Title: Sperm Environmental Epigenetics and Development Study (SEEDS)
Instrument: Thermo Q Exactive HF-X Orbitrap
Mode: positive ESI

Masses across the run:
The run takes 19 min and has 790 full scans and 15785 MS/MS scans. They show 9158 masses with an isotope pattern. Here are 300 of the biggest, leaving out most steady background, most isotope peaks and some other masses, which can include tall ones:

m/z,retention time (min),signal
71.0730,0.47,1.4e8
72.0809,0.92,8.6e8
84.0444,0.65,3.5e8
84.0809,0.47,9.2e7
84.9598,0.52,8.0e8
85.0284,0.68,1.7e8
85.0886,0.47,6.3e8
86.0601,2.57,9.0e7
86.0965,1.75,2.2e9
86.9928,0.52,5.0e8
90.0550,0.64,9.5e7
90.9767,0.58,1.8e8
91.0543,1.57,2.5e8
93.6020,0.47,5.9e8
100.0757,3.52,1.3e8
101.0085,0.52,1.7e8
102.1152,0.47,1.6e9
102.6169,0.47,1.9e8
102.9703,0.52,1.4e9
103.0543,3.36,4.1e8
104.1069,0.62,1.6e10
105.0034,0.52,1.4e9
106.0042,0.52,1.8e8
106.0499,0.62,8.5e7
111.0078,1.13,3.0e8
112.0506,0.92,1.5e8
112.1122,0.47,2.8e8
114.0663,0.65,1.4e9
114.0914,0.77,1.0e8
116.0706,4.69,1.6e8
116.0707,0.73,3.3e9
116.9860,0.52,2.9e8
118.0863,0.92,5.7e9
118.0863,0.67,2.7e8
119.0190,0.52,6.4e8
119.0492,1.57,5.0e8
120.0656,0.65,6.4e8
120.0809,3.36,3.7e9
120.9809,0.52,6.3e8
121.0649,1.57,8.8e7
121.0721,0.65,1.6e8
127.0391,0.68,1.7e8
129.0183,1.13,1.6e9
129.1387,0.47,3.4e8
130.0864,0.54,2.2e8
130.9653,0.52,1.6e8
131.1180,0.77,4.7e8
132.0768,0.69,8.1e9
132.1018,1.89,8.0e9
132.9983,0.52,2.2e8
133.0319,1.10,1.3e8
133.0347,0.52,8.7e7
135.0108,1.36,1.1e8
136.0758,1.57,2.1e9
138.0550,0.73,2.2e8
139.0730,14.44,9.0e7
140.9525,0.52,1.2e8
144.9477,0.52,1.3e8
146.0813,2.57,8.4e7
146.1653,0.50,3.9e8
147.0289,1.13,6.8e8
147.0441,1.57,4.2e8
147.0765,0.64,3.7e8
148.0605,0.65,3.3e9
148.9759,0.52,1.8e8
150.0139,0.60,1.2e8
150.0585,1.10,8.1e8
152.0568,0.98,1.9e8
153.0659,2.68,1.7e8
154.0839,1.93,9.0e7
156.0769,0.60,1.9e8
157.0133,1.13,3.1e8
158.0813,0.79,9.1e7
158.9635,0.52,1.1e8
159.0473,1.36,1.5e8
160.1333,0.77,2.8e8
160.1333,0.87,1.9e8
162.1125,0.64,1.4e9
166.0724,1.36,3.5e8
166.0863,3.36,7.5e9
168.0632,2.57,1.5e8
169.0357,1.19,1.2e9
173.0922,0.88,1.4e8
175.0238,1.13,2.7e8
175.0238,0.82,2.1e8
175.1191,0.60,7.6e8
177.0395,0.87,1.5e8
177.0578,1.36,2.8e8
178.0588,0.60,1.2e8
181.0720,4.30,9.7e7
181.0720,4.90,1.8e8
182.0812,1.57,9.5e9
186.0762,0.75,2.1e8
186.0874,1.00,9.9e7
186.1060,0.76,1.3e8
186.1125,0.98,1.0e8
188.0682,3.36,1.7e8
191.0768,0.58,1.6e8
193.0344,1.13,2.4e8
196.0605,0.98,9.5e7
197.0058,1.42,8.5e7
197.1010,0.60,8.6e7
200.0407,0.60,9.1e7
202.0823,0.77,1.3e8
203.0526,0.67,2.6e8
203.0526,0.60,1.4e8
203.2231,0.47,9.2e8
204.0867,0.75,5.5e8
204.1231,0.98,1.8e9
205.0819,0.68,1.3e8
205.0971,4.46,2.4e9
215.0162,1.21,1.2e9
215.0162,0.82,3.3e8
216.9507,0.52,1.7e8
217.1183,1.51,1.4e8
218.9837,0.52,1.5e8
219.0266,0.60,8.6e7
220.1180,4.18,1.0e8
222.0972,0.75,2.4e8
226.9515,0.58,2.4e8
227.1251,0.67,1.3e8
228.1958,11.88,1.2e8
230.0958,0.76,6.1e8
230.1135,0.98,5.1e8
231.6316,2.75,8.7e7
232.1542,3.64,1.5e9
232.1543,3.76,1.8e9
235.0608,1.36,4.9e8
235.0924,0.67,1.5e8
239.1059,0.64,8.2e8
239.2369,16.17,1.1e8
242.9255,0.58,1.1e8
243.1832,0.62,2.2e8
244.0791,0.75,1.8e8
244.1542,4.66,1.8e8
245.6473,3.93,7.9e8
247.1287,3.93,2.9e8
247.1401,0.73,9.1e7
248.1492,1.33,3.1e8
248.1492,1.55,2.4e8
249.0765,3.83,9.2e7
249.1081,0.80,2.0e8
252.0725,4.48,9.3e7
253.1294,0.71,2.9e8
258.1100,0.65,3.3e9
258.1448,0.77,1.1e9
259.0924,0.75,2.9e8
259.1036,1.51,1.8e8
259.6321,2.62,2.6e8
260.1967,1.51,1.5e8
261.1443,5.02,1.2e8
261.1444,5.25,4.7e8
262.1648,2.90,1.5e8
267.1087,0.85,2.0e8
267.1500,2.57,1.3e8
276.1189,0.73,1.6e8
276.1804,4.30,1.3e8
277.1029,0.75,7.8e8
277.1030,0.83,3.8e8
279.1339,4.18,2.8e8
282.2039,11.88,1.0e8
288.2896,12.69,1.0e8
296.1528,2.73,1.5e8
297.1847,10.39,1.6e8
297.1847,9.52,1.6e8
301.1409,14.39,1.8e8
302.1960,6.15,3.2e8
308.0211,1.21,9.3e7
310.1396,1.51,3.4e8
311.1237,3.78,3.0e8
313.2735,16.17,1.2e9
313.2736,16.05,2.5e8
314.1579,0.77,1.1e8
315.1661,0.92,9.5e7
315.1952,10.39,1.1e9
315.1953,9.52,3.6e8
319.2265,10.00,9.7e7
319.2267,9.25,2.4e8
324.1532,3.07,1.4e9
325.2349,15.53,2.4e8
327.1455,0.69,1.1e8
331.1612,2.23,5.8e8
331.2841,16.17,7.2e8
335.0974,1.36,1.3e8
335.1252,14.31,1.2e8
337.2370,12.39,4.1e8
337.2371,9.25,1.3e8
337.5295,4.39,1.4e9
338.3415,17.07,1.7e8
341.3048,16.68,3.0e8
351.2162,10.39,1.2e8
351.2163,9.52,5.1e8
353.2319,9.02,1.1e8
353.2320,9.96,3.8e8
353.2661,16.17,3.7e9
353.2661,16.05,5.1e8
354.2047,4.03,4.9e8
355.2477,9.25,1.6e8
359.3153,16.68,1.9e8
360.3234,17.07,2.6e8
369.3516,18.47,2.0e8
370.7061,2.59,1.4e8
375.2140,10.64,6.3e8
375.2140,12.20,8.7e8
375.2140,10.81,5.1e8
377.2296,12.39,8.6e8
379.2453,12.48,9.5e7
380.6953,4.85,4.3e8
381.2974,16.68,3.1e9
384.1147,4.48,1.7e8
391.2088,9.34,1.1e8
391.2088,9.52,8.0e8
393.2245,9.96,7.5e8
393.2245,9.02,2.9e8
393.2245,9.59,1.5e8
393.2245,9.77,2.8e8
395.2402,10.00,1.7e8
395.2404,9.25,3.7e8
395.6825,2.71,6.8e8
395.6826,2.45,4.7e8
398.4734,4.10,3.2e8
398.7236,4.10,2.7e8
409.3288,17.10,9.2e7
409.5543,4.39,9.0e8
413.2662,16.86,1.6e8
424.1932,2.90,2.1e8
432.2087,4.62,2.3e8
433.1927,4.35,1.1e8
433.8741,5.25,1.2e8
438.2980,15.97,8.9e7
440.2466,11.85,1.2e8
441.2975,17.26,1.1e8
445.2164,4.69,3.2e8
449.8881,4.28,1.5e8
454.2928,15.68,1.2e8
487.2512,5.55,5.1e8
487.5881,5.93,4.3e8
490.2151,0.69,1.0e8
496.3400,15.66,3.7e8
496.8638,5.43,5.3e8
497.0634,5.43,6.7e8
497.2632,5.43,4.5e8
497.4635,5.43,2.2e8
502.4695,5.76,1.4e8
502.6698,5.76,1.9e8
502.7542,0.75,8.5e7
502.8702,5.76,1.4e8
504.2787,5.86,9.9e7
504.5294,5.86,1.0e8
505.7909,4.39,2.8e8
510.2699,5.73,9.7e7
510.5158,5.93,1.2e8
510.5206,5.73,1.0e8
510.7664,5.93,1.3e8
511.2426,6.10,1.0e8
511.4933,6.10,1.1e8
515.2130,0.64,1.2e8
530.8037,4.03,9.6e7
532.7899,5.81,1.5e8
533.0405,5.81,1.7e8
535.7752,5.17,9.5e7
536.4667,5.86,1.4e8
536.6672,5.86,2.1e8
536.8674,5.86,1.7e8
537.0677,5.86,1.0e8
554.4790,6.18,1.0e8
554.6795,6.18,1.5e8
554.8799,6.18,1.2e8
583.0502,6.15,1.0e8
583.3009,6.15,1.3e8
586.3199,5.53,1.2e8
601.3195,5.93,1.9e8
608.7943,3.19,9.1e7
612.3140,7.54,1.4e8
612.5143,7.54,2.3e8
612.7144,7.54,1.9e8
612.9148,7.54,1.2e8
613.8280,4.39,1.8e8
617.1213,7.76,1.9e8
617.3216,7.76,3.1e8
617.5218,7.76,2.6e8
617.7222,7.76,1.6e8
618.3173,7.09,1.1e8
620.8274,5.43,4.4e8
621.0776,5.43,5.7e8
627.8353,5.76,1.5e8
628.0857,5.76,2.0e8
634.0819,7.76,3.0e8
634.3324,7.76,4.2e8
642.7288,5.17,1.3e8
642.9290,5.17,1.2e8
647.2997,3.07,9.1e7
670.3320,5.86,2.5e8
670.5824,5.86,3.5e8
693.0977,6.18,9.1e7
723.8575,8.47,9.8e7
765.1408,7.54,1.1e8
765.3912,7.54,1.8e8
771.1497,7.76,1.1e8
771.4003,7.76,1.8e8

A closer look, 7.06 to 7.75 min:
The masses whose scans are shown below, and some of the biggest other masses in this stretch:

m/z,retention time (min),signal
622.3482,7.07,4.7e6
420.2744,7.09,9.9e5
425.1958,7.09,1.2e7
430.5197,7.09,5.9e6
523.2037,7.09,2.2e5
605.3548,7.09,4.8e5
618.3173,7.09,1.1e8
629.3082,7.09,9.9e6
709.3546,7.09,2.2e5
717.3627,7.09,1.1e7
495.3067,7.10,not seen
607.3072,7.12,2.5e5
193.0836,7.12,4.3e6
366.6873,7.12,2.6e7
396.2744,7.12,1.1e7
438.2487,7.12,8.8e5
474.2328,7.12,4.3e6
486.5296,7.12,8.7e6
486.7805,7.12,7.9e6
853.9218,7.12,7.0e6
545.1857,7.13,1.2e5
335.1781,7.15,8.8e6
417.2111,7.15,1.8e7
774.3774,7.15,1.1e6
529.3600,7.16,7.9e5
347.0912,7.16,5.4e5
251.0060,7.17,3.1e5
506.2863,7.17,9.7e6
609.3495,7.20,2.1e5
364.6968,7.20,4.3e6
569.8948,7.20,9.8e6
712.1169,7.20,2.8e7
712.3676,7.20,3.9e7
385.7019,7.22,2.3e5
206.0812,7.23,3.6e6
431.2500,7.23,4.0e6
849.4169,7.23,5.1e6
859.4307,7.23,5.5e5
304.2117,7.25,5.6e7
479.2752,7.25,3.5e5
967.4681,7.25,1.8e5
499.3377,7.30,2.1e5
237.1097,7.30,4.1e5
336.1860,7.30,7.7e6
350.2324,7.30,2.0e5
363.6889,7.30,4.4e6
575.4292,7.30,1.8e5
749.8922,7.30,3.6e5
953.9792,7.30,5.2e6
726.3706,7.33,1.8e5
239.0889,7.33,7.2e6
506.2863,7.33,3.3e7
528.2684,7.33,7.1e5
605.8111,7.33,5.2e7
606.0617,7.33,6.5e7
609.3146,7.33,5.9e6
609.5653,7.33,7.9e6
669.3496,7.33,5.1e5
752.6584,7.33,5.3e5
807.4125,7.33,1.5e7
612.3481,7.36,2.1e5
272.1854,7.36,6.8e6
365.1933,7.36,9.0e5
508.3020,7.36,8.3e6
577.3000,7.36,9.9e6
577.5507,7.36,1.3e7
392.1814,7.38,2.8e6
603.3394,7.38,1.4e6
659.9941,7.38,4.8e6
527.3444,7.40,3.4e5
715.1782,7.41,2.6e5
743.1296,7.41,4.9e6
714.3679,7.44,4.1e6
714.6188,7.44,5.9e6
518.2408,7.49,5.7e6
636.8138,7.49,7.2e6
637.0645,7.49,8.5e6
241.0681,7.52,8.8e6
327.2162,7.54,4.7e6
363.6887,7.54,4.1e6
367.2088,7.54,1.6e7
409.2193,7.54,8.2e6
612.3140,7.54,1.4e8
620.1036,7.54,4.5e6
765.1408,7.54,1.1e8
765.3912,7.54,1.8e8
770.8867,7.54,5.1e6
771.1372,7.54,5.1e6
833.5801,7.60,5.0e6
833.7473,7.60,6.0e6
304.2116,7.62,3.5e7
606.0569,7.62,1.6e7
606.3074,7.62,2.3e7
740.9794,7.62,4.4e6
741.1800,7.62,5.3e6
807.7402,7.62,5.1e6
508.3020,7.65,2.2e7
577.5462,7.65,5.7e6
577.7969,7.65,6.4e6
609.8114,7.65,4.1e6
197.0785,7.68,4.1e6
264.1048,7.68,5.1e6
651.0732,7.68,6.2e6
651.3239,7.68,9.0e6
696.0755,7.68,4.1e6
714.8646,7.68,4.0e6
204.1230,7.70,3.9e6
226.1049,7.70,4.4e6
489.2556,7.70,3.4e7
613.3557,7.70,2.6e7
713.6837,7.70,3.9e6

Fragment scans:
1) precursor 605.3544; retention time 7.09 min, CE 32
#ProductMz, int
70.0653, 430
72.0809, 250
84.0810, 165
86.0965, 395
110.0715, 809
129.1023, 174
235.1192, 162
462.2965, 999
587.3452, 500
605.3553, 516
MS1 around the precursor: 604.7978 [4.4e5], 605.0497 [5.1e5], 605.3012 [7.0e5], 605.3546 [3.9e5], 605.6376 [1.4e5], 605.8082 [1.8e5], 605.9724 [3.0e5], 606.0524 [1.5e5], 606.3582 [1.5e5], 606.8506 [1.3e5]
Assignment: Precursor loses H2O to 587.3452. Fragments with one fitting formula: 129.1023 C6H13N2O+, 110.0715 C5H8N3+, 86.0965 C5H12N+, 84.0810 C5H10N+, 72.0809 C4H10N+, 70.0653 C4H8N+. Formula candidates: C31H49N4O8+, score 0.50. The spectrum may be mixed.

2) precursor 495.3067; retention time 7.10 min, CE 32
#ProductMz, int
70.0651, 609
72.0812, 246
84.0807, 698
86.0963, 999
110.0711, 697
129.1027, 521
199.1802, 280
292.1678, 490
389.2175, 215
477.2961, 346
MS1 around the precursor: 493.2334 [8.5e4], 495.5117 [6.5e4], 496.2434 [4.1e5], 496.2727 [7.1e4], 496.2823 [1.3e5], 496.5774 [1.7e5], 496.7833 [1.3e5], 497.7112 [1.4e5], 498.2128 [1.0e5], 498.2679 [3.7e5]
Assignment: Precursor loses H2O to 477.2961. Fragments with one fitting formula: 129.1027 C6H13N2O+, 110.0711 C5H8N3+, 86.0963 C5H12N+, 84.0807 C5H10N+, 72.0812 C4H10N+, 70.0651 C4H8N+.

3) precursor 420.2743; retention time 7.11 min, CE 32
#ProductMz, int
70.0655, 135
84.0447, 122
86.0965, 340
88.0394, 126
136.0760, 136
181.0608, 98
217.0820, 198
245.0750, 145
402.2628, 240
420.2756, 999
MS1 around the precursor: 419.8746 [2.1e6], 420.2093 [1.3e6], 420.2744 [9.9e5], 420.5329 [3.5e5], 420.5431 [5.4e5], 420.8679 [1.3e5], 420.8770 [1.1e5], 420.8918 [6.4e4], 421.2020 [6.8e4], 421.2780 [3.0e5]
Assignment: Likely formula C24H37NO5 ([M+H]+, ion C24H38NO5+). The spectrum may be mixed.
Peak assignments:
- 70.0655: C4H8N+
- 84.0447: C4H6NO+
- 86.0965: C5H12N+
- 88.0394: C3H6NO2+
- 136.0760: C8H10NO+
- 402.2628: C24H36NO4+ loss of H2O
- 420.2756: C24H38NO5+ precursor
Candidates for C24H37NO5 [M+H]+, with the chance of each:
- Aspochalasin E, CC1=CC2C=C(C)C(C)C3C(CC(C)C)NC(=O)C23C(=O)CC(O)C(O)C(O)CC1 16%
- CC1=CC2C(O)C(C)=C(C)C3C(CC(C)C)NC(=O)C23C(=O)CC(O)C(O)CCC1 7%
- other 77%

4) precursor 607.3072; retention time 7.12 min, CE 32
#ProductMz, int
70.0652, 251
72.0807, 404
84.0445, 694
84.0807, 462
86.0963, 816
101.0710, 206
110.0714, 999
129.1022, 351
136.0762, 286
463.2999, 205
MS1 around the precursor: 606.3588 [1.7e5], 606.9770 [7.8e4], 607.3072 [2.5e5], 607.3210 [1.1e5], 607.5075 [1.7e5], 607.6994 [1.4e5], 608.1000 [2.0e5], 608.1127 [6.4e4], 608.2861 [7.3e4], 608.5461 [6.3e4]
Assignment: Fragments with one fitting formula: 136.0762 C8H10NO+, 129.1022 C6H13N2O+, 110.0714 C5H8N3+, 101.0710 C4H9N2O+, 86.0963 C5H12N+, 84.0807 C5H10N+, 84.0445 C4H6NO+, 72.0807 C4H10N+, 70.0652 C4H8N+. The spectrum may be mixed.

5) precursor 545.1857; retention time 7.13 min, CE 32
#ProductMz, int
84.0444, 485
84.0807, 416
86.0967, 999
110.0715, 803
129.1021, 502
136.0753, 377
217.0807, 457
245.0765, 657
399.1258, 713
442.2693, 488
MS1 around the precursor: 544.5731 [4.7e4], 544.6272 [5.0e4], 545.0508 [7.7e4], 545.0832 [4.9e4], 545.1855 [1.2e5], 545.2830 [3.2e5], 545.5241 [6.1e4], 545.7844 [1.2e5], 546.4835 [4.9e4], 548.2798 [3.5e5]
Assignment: Fragments with one fitting formula: 129.1021 C6H13N2O+, 110.0715 C5H8N3+, 86.0967 C5H12N+, 84.0807 C5H10N+, 84.0444 C4H6NO+. The spectrum may be mixed.

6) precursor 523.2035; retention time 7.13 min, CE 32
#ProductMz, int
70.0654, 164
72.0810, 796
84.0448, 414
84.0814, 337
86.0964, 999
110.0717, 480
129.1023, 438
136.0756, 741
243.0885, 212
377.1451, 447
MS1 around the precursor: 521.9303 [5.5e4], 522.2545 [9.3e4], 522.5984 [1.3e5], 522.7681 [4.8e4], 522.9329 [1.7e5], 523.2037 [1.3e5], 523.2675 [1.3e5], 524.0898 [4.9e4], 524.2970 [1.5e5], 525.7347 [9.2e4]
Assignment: Precursor loses C6H10O4 to 377.1451. Fragments with one fitting formula: 136.0756 C8H10NO+, 129.1023 C6H13N2O+, 110.0717 C5H8N3+, 86.0964 C5H12N+, 84.0814 C5H10N+, 84.0448 C4H6NO+, 72.0810 C4H10N+, 70.0654 C4H8N+. Formula candidates: C23H31N4O10+, score 0.15. The spectrum may be mixed.

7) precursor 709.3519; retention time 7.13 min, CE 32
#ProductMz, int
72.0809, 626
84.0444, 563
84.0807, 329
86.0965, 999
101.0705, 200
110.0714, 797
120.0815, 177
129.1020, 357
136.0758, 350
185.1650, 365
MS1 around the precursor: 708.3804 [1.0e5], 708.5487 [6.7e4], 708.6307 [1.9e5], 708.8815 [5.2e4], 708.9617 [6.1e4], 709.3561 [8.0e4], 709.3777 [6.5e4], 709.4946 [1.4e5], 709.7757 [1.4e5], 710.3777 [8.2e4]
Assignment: Fragments with one fitting formula: 136.0758 C8H10NO+, 129.1020 C6H13N2O+, 110.0714 C5H8N3+, 101.0705 C4H9N2O+, 86.0965 C5H12N+, 84.0807 C5H10N+, 84.0444 C4H6NO+, 72.0809 C4H10N+. The spectrum may be mixed.

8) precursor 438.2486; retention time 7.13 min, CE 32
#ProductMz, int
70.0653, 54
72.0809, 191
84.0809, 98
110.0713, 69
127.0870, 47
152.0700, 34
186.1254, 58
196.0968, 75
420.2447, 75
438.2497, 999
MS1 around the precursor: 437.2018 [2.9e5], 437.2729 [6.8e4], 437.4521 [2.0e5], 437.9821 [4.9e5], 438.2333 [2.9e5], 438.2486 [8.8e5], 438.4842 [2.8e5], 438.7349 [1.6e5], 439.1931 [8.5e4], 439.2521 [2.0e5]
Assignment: The ion is C23H36NO7+. This scan alone may not settle the call. The spectrum may be mixed.
Peak assignments:
- 70.0653: C4H8N+
- 72.0809: C4H10N+
- 84.0809: C5H10N+
- 152.0700: C8H10NO2+
- 196.0968: C10H14NO3+
- 438.2497: C23H36NO7+ precursor

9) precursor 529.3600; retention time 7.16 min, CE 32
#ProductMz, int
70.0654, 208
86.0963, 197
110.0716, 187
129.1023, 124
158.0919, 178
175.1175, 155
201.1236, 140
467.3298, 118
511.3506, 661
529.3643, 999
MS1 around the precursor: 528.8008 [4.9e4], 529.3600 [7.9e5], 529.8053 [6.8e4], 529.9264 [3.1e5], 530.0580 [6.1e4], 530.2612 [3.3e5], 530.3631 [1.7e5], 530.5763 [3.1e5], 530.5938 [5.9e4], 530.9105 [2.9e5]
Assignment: Precursor loses H2O to 511.3506. Formula candidates: C26H49N4O7+, score 0.67. If right, neutral C26H48N4O7, [M+H]+. If C26H49N4O7+: assigned ions: 511.3506 C26H47N4O6+, 201.1236 C9H17N2O3+, 158.0919 C6H12N3O2+, 129.1023 C6H13N2O+, 110.0716 C5H8N3+, 86.0963 C5H12N+, 70.0654 C4H8N+.

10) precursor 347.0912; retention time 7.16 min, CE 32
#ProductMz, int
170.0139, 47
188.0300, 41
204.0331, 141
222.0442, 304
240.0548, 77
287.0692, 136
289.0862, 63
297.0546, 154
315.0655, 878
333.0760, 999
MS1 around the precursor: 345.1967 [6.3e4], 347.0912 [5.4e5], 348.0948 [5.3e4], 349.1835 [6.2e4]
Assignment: Likely metal adduct ion.

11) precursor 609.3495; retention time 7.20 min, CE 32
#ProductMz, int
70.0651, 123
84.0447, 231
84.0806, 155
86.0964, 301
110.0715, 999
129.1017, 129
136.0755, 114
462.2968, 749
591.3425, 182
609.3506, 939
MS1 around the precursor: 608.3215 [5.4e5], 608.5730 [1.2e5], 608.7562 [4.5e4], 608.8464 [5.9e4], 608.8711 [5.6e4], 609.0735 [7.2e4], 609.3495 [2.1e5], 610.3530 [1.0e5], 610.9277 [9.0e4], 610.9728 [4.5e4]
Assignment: Formula candidates: C30H49N4O9+, score 0.77. If right, neutral C30H48N4O9, [M+H]+. If C30H49N4O9+: peaks explained: 462.2968 C25H40N3O5+, 136.0755 C8H10NO+, 129.1017 C6H13N2O+, 110.0715 C5H8N3+, 86.0964 C5H12N+, 84.0806 C5H10N+, 84.0447 C4H6NO+, 70.0651 C4H8N+. The spectrum may be mixed.

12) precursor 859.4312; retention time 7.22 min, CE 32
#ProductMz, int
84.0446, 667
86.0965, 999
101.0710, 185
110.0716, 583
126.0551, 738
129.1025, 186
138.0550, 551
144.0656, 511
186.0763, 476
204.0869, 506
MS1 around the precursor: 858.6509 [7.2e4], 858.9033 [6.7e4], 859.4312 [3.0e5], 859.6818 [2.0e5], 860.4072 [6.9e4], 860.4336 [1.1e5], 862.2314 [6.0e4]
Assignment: Fragments with one fitting formula: 144.0656 C6H10NO3+, 138.0550 C7H8NO2+, 129.1025 C6H13N2O+, 126.0551 C6H8NO2+, 110.0716 C5H8N3+, 101.0710 C4H9N2O+, 86.0965 C5H12N+, 84.0446 C4H6NO+.

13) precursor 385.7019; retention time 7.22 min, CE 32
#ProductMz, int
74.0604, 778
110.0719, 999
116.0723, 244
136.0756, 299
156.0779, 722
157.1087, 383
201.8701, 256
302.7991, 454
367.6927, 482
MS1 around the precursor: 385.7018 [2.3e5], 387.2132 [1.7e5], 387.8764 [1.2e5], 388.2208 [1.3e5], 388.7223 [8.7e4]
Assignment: Precursor loses H2O to 367.6927. Fragments with one fitting formula: 157.1087 C6H13N4O+, 136.0756 C8H10NO+, 74.0604 C3H8NO+.

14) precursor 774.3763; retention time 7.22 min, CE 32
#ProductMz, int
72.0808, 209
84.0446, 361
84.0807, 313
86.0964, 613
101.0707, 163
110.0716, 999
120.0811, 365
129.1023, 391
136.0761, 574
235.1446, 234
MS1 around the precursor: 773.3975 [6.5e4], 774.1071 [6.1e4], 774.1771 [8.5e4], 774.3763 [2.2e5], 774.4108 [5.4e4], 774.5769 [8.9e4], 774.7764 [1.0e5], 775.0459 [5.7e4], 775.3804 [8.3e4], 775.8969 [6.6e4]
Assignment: Fragments with one fitting formula: 136.0761 C8H10NO+, 129.1023 C6H13N2O+, 120.0811 C8H10N+, 110.0716 C5H8N3+, 101.0707 C4H9N2O+, 86.0964 C5H12N+, 84.0807 C5H10N+, 84.0446 C4H6NO+, 72.0808 C4H10N+. The spectrum may be mixed.

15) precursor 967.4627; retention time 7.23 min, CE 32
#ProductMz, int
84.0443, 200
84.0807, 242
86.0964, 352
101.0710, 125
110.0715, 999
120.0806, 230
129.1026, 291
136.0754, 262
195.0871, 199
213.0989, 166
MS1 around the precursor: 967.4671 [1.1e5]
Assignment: Fragments with one fitting formula: 136.0754 C8H10NO+, 129.1026 C6H13N2O+, 120.0806 C8H10N+, 110.0715 C5H8N3+, 101.0710 C4H9N2O+, 86.0964 C5H12N+, 84.0807 C5H10N+, 84.0443 C4H6NO+.

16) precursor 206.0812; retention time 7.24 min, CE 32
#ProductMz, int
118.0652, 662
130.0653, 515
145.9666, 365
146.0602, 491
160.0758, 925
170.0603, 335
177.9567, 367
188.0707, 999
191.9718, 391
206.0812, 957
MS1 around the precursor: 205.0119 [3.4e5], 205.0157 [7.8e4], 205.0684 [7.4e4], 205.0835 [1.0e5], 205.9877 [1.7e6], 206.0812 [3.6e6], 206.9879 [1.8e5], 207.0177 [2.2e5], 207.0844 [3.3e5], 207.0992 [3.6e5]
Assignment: [M+H]+ of C11H11NO3, probably Indolelactic acid, O=C(O)C(O)Cc1c[nH]c2ccccc12.
Peak assignments:
- 118.0652: C8H8N+ loss of C3H4O3
- 130.0653: C9H8N+ indolylmethyl (quinolinium)
- 146.0602: C9H8NO+ loss of C2H4O2
- 160.0758: C10H10NO+ loss of CH2O2
- 170.0603: C11H8NO+ loss of 2 H2O
- 188.0707: C11H10NO2+ loss of H2O
- 206.0812: C11H12NO3+ precursor
Candidates for C11H11NO3 [M+H]+, with the chance of each:
- Indolelactic acid, O=C(O)C(O)Cc1c[nH]c2ccccc12 85%
- other 15%

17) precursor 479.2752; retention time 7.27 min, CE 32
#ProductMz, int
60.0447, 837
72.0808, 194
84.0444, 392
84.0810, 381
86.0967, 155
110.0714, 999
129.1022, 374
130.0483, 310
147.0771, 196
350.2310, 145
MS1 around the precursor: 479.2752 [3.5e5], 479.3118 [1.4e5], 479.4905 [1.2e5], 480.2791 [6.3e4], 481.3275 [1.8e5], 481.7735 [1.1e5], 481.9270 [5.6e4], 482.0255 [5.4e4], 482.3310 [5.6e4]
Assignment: Best ion formula, uncertain: C25H39N2O7+. This scan alone may not settle the call.
Peak assignments:
- 60.0447: C2H6NO+
- 72.0808: C4H10N+
- 84.0444: C4H6NO+
- 84.0810: C5H10N+
- 86.0967: C5H12N+
- 129.1022: C6H13N2O+
- 147.0771: C5H11N2O3+

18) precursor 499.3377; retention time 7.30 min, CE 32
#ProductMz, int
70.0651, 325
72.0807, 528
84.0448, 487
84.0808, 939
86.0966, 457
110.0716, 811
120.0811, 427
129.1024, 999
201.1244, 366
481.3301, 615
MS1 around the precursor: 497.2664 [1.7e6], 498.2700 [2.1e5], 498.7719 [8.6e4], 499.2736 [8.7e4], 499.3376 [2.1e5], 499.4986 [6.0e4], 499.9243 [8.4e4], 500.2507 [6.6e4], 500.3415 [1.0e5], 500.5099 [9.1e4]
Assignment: Fragments with one fitting formula: 129.1024 C6H13N2O+, 120.0811 C8H10N+, 110.0716 C5H8N3+, 86.0966 C5H12N+, 84.0808 C5H10N+, 84.0448 C4H6NO+, 72.0807 C4H10N+, 70.0651 C4H8N+. The spectrum may be mixed.

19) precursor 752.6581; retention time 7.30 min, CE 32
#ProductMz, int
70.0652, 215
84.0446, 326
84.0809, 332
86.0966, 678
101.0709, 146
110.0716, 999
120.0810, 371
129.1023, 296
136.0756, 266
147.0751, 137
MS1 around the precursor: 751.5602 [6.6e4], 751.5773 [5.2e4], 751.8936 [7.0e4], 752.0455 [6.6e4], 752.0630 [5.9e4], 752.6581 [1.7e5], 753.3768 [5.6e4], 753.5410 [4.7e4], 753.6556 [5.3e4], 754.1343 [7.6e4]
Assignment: Fragments with one fitting formula: 136.0756 C8H10NO+, 129.1023 C6H13N2O+, 120.0810 C8H10N+, 110.0716 C5H8N3+, 101.0709 C4H9N2O+, 86.0966 C5H12N+, 84.0809 C5H10N+, 84.0446 C4H6NO+, 70.0652 C4H8N+. The spectrum may be mixed.

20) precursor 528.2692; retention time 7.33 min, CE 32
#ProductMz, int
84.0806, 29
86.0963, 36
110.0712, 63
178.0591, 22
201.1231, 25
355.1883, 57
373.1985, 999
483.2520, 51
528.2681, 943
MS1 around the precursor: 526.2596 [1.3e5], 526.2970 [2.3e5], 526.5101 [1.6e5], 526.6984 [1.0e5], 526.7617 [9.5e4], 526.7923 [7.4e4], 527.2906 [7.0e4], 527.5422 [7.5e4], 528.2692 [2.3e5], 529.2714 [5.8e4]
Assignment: Best ion formula, uncertain: C26H39N3NaO7+.
Peak assignments:
- 110.0712: C5H8N3+
- 355.1883: C20H28NaO4+ loss of C6H11N3O3
- 528.2681: C26H39N3NaO7+ precursor
Candidates for C26H39N3O7 [M+Na]+, with the chance of each:
- CCCCCC(O)C=CC1C(CC=CCCCC(=O)O)C(=O)CC1(O)n1cnc(CC(N)C(=O)O)c1 28%
- other 72%

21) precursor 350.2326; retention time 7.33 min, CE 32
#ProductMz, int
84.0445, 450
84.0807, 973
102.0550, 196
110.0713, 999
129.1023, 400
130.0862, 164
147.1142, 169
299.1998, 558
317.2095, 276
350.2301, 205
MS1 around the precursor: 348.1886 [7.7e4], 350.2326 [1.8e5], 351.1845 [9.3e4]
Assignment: Best ion formula, uncertain: C20H32NO4+.

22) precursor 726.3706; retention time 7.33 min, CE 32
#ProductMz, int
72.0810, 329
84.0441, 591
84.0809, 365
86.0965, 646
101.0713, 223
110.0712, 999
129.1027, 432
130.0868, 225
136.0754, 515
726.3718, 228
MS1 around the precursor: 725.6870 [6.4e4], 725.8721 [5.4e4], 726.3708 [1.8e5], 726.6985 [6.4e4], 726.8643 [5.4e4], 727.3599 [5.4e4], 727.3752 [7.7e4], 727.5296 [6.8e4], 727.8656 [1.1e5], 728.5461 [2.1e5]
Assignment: Fragments with one fitting formula: 136.0754 C8H10NO+, 130.0868 C6H12NO2+, 129.1027 C6H13N2O+, 110.0712 C5H8N3+, 101.0713 C4H9N2O+, 86.0965 C5H12N+, 84.0809 C5H10N+, 84.0441 C4H6NO+, 72.0810 C4H10N+. Formula candidates: C37H52N5O10+, score 0.17. The spectrum may be mixed.

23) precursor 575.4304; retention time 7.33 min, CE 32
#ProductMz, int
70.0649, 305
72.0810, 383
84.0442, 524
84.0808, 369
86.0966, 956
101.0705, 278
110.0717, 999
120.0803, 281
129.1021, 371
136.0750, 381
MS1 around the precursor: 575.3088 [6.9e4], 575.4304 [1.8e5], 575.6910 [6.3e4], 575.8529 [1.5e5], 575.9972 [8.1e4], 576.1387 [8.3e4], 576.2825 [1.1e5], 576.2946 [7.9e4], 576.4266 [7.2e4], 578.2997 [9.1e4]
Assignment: Fragments with one fitting formula: 129.1021 C6H13N2O+, 120.0803 C8H10N+, 110.0717 C5H8N3+, 101.0705 C4H9N2O+, 86.0966 C5H12N+, 84.0808 C5H10N+, 84.0442 C4H6NO+, 72.0810 C4H10N+, 70.0649 C4H8N+. The spectrum may be mixed.

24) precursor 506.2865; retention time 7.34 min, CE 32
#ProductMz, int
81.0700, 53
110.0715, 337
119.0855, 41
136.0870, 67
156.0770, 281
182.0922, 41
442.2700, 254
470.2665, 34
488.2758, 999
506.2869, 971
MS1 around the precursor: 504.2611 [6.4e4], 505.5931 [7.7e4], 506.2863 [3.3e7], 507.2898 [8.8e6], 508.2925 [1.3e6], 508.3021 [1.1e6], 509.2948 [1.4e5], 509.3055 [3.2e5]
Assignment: Likely formula C26H39N3O7 ([M+H]+, ion C26H40N3O7+).
Peak assignments:
- 81.0700: C6H9+
- 110.0715: C5H8N3+
- 119.0855: C9H11+
- 136.0870: C7H10N3+
- 156.0770: C6H10N3O2+
- 182.0922: C8H12N3O2+
- 442.2700: C25H36N3O4+ loss of CH2O2 + H2O
- 488.2758: C26H38N3O6+ loss of H2O
- 506.2869: C26H40N3O7+ precursor

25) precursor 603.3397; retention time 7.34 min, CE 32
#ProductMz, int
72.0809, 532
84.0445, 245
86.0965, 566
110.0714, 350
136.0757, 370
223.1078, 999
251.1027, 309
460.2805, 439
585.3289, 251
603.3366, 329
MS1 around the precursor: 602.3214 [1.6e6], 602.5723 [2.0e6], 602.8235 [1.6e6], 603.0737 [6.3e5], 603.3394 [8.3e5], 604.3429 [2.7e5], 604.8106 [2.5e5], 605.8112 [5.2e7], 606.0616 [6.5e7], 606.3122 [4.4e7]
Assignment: Fragments with one fitting formula: 136.0757 C8H10NO+, 110.0714 C5H8N3+, 86.0965 C5H12N+, 84.0445 C4H6NO+, 72.0809 C4H10N+. Formula candidates: C31H47N4O8+, score 0.15. The spectrum may be mixed.

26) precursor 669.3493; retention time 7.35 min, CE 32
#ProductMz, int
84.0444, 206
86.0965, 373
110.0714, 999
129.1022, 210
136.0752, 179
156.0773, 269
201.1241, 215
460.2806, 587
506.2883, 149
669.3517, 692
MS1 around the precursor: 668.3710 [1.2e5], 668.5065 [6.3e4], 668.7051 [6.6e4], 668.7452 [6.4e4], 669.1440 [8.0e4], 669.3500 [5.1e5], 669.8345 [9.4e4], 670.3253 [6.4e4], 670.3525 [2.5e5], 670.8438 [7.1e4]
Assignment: Fragments with one fitting formula: 129.1022 C6H13N2O+, 110.0714 C5H8N3+, 86.0965 C5H12N+, 84.0444 C4H6NO+. Formula candidates: C35H49N4O9+, score 0.25.

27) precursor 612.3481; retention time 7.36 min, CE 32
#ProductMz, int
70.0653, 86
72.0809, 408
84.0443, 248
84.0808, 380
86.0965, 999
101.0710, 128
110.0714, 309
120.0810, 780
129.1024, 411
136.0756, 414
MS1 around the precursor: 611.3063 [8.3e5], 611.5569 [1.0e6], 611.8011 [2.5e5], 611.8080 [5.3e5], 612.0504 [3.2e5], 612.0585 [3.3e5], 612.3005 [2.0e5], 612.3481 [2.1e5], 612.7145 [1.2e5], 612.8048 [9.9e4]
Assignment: Fragments with one fitting formula: 136.0756 C8H10NO+, 129.1024 C6H13N2O+, 120.0810 C8H10N+, 110.0714 C5H8N3+, 101.0710 C4H9N2O+, 86.0965 C5H12N+, 84.0808 C5H10N+, 84.0443 C4H6NO+, 72.0809 C4H10N+, 70.0653 C4H8N+. Formula candidates: C30H50N3O10+, score 0.09. The spectrum may be mixed.

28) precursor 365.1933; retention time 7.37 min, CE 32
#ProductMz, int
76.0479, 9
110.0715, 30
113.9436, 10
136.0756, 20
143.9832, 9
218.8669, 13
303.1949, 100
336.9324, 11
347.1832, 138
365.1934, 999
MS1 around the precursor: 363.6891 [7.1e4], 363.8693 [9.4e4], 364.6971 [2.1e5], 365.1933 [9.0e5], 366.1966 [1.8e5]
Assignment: Precursor loses H2O to 347.1832. Fragments with one fitting formula: 136.0756 C8H10NO+, 110.0715 C5H8N3+.

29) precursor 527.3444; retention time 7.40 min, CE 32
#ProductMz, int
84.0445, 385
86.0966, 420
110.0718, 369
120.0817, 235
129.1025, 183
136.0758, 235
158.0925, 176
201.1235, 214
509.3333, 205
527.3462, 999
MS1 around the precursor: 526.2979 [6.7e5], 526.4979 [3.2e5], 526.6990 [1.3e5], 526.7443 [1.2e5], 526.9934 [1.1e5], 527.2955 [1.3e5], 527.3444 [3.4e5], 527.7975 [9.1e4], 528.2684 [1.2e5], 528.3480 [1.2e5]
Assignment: Best ion formula, uncertain: C26H47N4O7+. The spectrum may be mixed.
Peak assignments:
- 84.0445: C4H6NO+
- 86.0966: C5H12N+
- 110.0718: C5H8N3+
- 120.0817: C8H10N+
- 129.1025: C6H13N2O+
- 136.0758: C8H10NO+
- 158.0925: C6H12N3O2+
- 201.1235: C9H17N2O3+
- 509.3333: C26H45N4O6+ loss of H2O
- 527.3462: C26H47N4O7+ precursor

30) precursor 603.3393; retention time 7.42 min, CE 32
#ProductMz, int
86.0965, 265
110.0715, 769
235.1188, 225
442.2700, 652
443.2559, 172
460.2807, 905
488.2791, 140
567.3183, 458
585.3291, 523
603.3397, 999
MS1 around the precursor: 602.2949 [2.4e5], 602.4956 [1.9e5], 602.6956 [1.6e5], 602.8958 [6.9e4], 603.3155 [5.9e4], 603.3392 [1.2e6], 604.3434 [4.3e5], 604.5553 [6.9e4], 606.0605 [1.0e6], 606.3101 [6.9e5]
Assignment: Precursor loses H2O to 585.3291, 2 H2O to 567.3183. Formula candidates: C31H47N4O8+, score 0.62. If right, neutral C31H46N4O8, [M+H]+. If C31H47N4O8+: assigned ions: 585.3291 C31H45N4O7+, 567.3183 C31H43N4O6+, 460.2807 C25H38N3O5+, 443.2559 C25H35N2O5+, 442.2700 C25H36N3O4+, 235.1188 C11H15N4O2+, 110.0715 C5H8N3+, 86.0965 C5H12N+.

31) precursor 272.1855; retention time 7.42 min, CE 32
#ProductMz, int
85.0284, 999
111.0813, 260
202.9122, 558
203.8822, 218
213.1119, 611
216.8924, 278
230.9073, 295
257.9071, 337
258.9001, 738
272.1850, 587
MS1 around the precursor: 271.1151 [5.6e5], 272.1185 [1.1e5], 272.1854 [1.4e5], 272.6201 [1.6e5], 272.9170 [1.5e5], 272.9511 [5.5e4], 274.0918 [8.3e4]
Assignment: The ion is C14H26NO4+. This scan alone may not settle the call. Much of the strong signal is not assigned to this ion. The spectrum may be mixed.

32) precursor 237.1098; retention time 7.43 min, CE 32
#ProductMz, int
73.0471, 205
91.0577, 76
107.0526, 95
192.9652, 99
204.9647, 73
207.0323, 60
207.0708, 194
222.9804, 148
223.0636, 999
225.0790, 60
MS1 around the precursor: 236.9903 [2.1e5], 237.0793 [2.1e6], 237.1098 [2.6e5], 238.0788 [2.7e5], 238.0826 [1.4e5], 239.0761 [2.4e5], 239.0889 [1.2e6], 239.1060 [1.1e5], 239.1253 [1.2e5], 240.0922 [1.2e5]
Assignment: Likely siloxane background ion. The spectrum may be mixed.

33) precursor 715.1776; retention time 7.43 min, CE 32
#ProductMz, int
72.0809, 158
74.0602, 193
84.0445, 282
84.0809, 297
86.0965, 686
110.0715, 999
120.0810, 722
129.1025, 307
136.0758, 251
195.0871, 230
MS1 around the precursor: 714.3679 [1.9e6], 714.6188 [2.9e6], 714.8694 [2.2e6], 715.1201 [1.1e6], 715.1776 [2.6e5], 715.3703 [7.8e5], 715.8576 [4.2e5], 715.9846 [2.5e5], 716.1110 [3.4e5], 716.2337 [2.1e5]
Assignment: Fragments with one fitting formula: 136.0758 C8H10NO+, 129.1025 C6H13N2O+, 120.0810 C8H10N+, 110.0715 C5H8N3+, 86.0965 C5H12N+, 84.0809 C5H10N+, 84.0445 C4H6NO+, 74.0602 C3H8NO+, 72.0809 C4H10N+. The spectrum may be mixed.

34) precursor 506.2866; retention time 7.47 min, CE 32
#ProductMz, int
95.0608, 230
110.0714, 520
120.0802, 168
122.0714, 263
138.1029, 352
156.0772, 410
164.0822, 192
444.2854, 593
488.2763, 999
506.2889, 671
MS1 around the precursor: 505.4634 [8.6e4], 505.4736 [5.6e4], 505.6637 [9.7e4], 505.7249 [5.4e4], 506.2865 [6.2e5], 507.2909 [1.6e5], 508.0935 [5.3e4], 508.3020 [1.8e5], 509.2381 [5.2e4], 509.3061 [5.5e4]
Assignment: Likely formula C26H39N3O7 ([M+H]+, ion C26H40N3O7+).
Peak assignments:
- 95.0608: C5H7N2+
- 110.0714: C5H8N3+
- 120.0802: C8H10N+
- 122.0714: C6H8N3+
- 138.1029: C7H12N3+
- 156.0772: C6H10N3O2+
- 164.0822: C8H10N3O+
- 444.2854: C25H38N3O4+ loss of CH2O3
- 488.2763: C26H38N3O6+ loss of H2O
- 506.2889: C26H40N3O7+ precursor

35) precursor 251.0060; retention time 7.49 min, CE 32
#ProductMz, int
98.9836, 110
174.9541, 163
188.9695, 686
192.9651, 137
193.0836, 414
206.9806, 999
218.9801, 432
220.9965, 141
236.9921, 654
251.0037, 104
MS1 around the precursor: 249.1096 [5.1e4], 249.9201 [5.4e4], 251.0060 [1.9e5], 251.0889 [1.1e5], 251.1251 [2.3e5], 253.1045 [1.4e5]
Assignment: Likely inorganic or metal-containing ion. The spectrum may be mixed.

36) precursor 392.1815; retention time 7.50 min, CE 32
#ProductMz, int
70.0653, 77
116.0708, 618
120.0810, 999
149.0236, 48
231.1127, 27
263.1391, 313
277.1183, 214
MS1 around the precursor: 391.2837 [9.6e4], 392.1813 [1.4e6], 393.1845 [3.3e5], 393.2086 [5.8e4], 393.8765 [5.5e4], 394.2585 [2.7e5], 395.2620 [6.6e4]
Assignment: Likely formula C19H25N3O6 ([M+H]+, ion C19H26N3O6+).
Peak assignments:
- 70.0653: C4H8N+
- 116.0708: C5H10NO2+
- 120.0810: C8H10N+
- 149.0236: C8H5O3+
- 263.1391: C14H19N2O3+ loss of C5H7NO3
- 277.1183: C14H17N2O4+ loss of C5H9NO2
Candidates for C19H25N3O6 [M+H]+, with the chance of each:
- NC(CCC(=O)NC(Cc1ccccc1)C(=O)N1CCCC1C(=O)O)C(=O)O (in silico) 20%
- other 80%

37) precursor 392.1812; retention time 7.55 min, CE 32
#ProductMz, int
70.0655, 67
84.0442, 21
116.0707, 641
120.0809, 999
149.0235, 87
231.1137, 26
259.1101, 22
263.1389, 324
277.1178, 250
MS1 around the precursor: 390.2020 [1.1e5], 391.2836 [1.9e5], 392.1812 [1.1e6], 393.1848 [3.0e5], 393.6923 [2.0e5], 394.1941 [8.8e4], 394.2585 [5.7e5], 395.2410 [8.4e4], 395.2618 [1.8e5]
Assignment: Likely formula C19H25N3O6 ([M+H]+, ion C19H26N3O6+).
Peak assignments:
- 70.0655: C4H8N+
- 116.0707: C5H10NO2+
- 120.0809: C8H10N+
- 149.0235: C8H5O3+
- 263.1389: C14H19N2O3+ loss of C5H7NO3
- 277.1178: C14H17N2O4+ loss of C5H9NO2
Candidates for C19H25N3O6 [M+H]+, with the chance of each:
- NC(CCC(=O)NC(Cc1ccccc1)C(=O)N1CCCC1C(=O)O)C(=O)O (in silico) 20%
- other 80%

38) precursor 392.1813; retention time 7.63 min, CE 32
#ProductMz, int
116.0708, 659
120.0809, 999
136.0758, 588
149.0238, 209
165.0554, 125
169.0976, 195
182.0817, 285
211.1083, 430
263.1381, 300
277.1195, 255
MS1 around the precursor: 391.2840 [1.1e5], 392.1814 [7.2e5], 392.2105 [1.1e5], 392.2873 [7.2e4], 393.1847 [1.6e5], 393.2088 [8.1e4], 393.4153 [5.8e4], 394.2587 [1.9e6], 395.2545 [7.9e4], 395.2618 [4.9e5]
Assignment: Likely formula C19H25N3O6 ([M+H]+, ion C19H26N3O6+).
Peak assignments:
- 116.0708: C5H10NO2+
- 120.0809: C8H10N+
- 136.0758: C8H10NO+
- 149.0238: C8H5O3+
- 165.0554: C9H9O3+
- 169.0976: C8H13N2O2+
- 182.0817: C9H12NO3+
- 211.1083: C10H15N2O3+ loss of C9H11NO3
- 277.1195: C14H17N2O4+ loss of C5H9NO2
Candidates for C19H25N3O6 [M+H]+, with the chance of each:
- NC(CCC(=O)NC(Cc1ccccc1)C(=O)N1CCCC1C(=O)O)C(=O)O (in silico) 20%
- other 80%

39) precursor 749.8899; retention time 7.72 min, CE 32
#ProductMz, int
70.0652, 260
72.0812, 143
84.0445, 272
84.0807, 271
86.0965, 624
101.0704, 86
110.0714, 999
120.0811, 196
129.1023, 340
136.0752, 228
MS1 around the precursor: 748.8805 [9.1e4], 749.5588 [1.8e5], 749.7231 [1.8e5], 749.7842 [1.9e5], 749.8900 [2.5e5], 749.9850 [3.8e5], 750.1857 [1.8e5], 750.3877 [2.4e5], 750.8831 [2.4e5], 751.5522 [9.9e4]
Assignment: Fragments with one fitting formula: 129.1023 C6H13N2O+, 120.0811 C8H10N+, 110.0714 C5H8N3+, 86.0965 C5H12N+, 84.0807 C5H10N+, 84.0445 C4H6NO+, 72.0812 C4H10N+, 70.0652 C4H8N+. The spectrum may be mixed.

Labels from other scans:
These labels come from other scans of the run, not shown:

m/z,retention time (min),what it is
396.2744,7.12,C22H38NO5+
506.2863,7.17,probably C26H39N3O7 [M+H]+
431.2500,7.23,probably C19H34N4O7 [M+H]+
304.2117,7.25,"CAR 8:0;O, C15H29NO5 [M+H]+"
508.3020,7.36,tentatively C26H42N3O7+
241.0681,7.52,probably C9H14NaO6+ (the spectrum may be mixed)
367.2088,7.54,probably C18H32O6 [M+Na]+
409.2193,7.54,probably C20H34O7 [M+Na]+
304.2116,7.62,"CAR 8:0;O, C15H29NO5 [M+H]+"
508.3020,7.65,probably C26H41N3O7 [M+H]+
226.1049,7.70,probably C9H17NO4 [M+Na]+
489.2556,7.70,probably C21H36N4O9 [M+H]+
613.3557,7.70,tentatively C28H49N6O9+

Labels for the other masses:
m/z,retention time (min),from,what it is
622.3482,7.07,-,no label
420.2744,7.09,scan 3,probably C24H37NO5 [M+H]+ (the spectrum may be mixed)
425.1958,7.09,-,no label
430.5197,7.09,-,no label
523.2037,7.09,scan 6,no label
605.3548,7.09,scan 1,no label
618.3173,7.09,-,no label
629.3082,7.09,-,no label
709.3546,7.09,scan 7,no label
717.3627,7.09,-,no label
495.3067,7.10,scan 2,no label
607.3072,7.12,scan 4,no label
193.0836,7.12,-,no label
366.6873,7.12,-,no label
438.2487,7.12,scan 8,probably C23H36NO7+ (the spectrum may be mixed)
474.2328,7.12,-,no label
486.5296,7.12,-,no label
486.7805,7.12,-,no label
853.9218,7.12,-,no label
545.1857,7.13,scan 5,no label
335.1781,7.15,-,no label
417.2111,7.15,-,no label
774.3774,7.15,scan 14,no label
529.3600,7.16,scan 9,no label
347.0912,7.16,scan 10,probably a metal adduct ion
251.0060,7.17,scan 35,probably an inorganic or metal-containing ion
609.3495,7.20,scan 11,no label
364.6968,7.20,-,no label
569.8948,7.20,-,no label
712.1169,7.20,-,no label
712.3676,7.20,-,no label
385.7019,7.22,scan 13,no label
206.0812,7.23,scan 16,"likely Indolelactic acid, C11H11NO3 [M+H]+"
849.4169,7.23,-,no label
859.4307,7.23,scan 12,no label
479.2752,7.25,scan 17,tentatively C25H39N2O7+
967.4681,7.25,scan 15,no label
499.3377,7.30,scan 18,no label
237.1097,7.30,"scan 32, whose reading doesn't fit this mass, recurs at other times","no label (perhaps background, or a peak's tail)"
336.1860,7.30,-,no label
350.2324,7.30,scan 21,tentatively C20H32NO4+
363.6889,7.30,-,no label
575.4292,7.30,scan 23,no label
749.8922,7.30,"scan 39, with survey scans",probably an isotope peak of 749.5581
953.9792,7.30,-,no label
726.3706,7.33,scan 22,no label
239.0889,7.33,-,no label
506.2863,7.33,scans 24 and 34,probably C26H39N3O7 [M+H]+
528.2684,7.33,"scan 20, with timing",probably [M+Na]+ of the molecule that gives 506.2863 (C26H39N3O7)
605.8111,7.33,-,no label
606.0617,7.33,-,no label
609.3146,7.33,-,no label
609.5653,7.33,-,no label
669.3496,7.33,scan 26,no label
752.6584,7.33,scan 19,no label
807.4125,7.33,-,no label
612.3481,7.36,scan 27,no label
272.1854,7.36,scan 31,probably C14H26NO4+ (the spectrum may be mixed)
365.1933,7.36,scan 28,no label
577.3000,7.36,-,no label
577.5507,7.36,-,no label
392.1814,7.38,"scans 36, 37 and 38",probably C19H25N3O6 [M+H]+
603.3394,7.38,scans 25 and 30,no label
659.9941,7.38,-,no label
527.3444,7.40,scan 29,tentatively C26H47N4O7+ (the spectrum may be mixed)
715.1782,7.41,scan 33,no label
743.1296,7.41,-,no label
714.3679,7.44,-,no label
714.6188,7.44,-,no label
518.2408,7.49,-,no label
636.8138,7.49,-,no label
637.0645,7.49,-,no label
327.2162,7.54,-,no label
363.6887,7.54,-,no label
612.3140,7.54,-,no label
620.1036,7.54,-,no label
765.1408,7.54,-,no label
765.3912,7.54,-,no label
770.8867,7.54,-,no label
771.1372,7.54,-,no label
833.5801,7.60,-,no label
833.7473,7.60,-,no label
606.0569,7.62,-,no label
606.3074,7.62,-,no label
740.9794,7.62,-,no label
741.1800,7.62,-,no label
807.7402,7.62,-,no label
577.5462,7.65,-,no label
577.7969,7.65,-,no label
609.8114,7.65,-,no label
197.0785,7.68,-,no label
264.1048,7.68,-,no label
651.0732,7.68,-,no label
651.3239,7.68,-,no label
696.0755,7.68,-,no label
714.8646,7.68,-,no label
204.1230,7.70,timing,probably [M+H]+ of the molecule that gives 226.1049 (C9H17NO4)
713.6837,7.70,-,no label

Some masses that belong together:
- At 7.33 min, 2 masses probably come from one molecule, C26H39N3O7: 506.2863 [M+H]+ and 528.2684 [M+Na]+.
- At 7.70 min, 2 masses probably come from one molecule, C9H17NO4: 226.1049 [M+Na]+ and 204.1230 [M+H]+.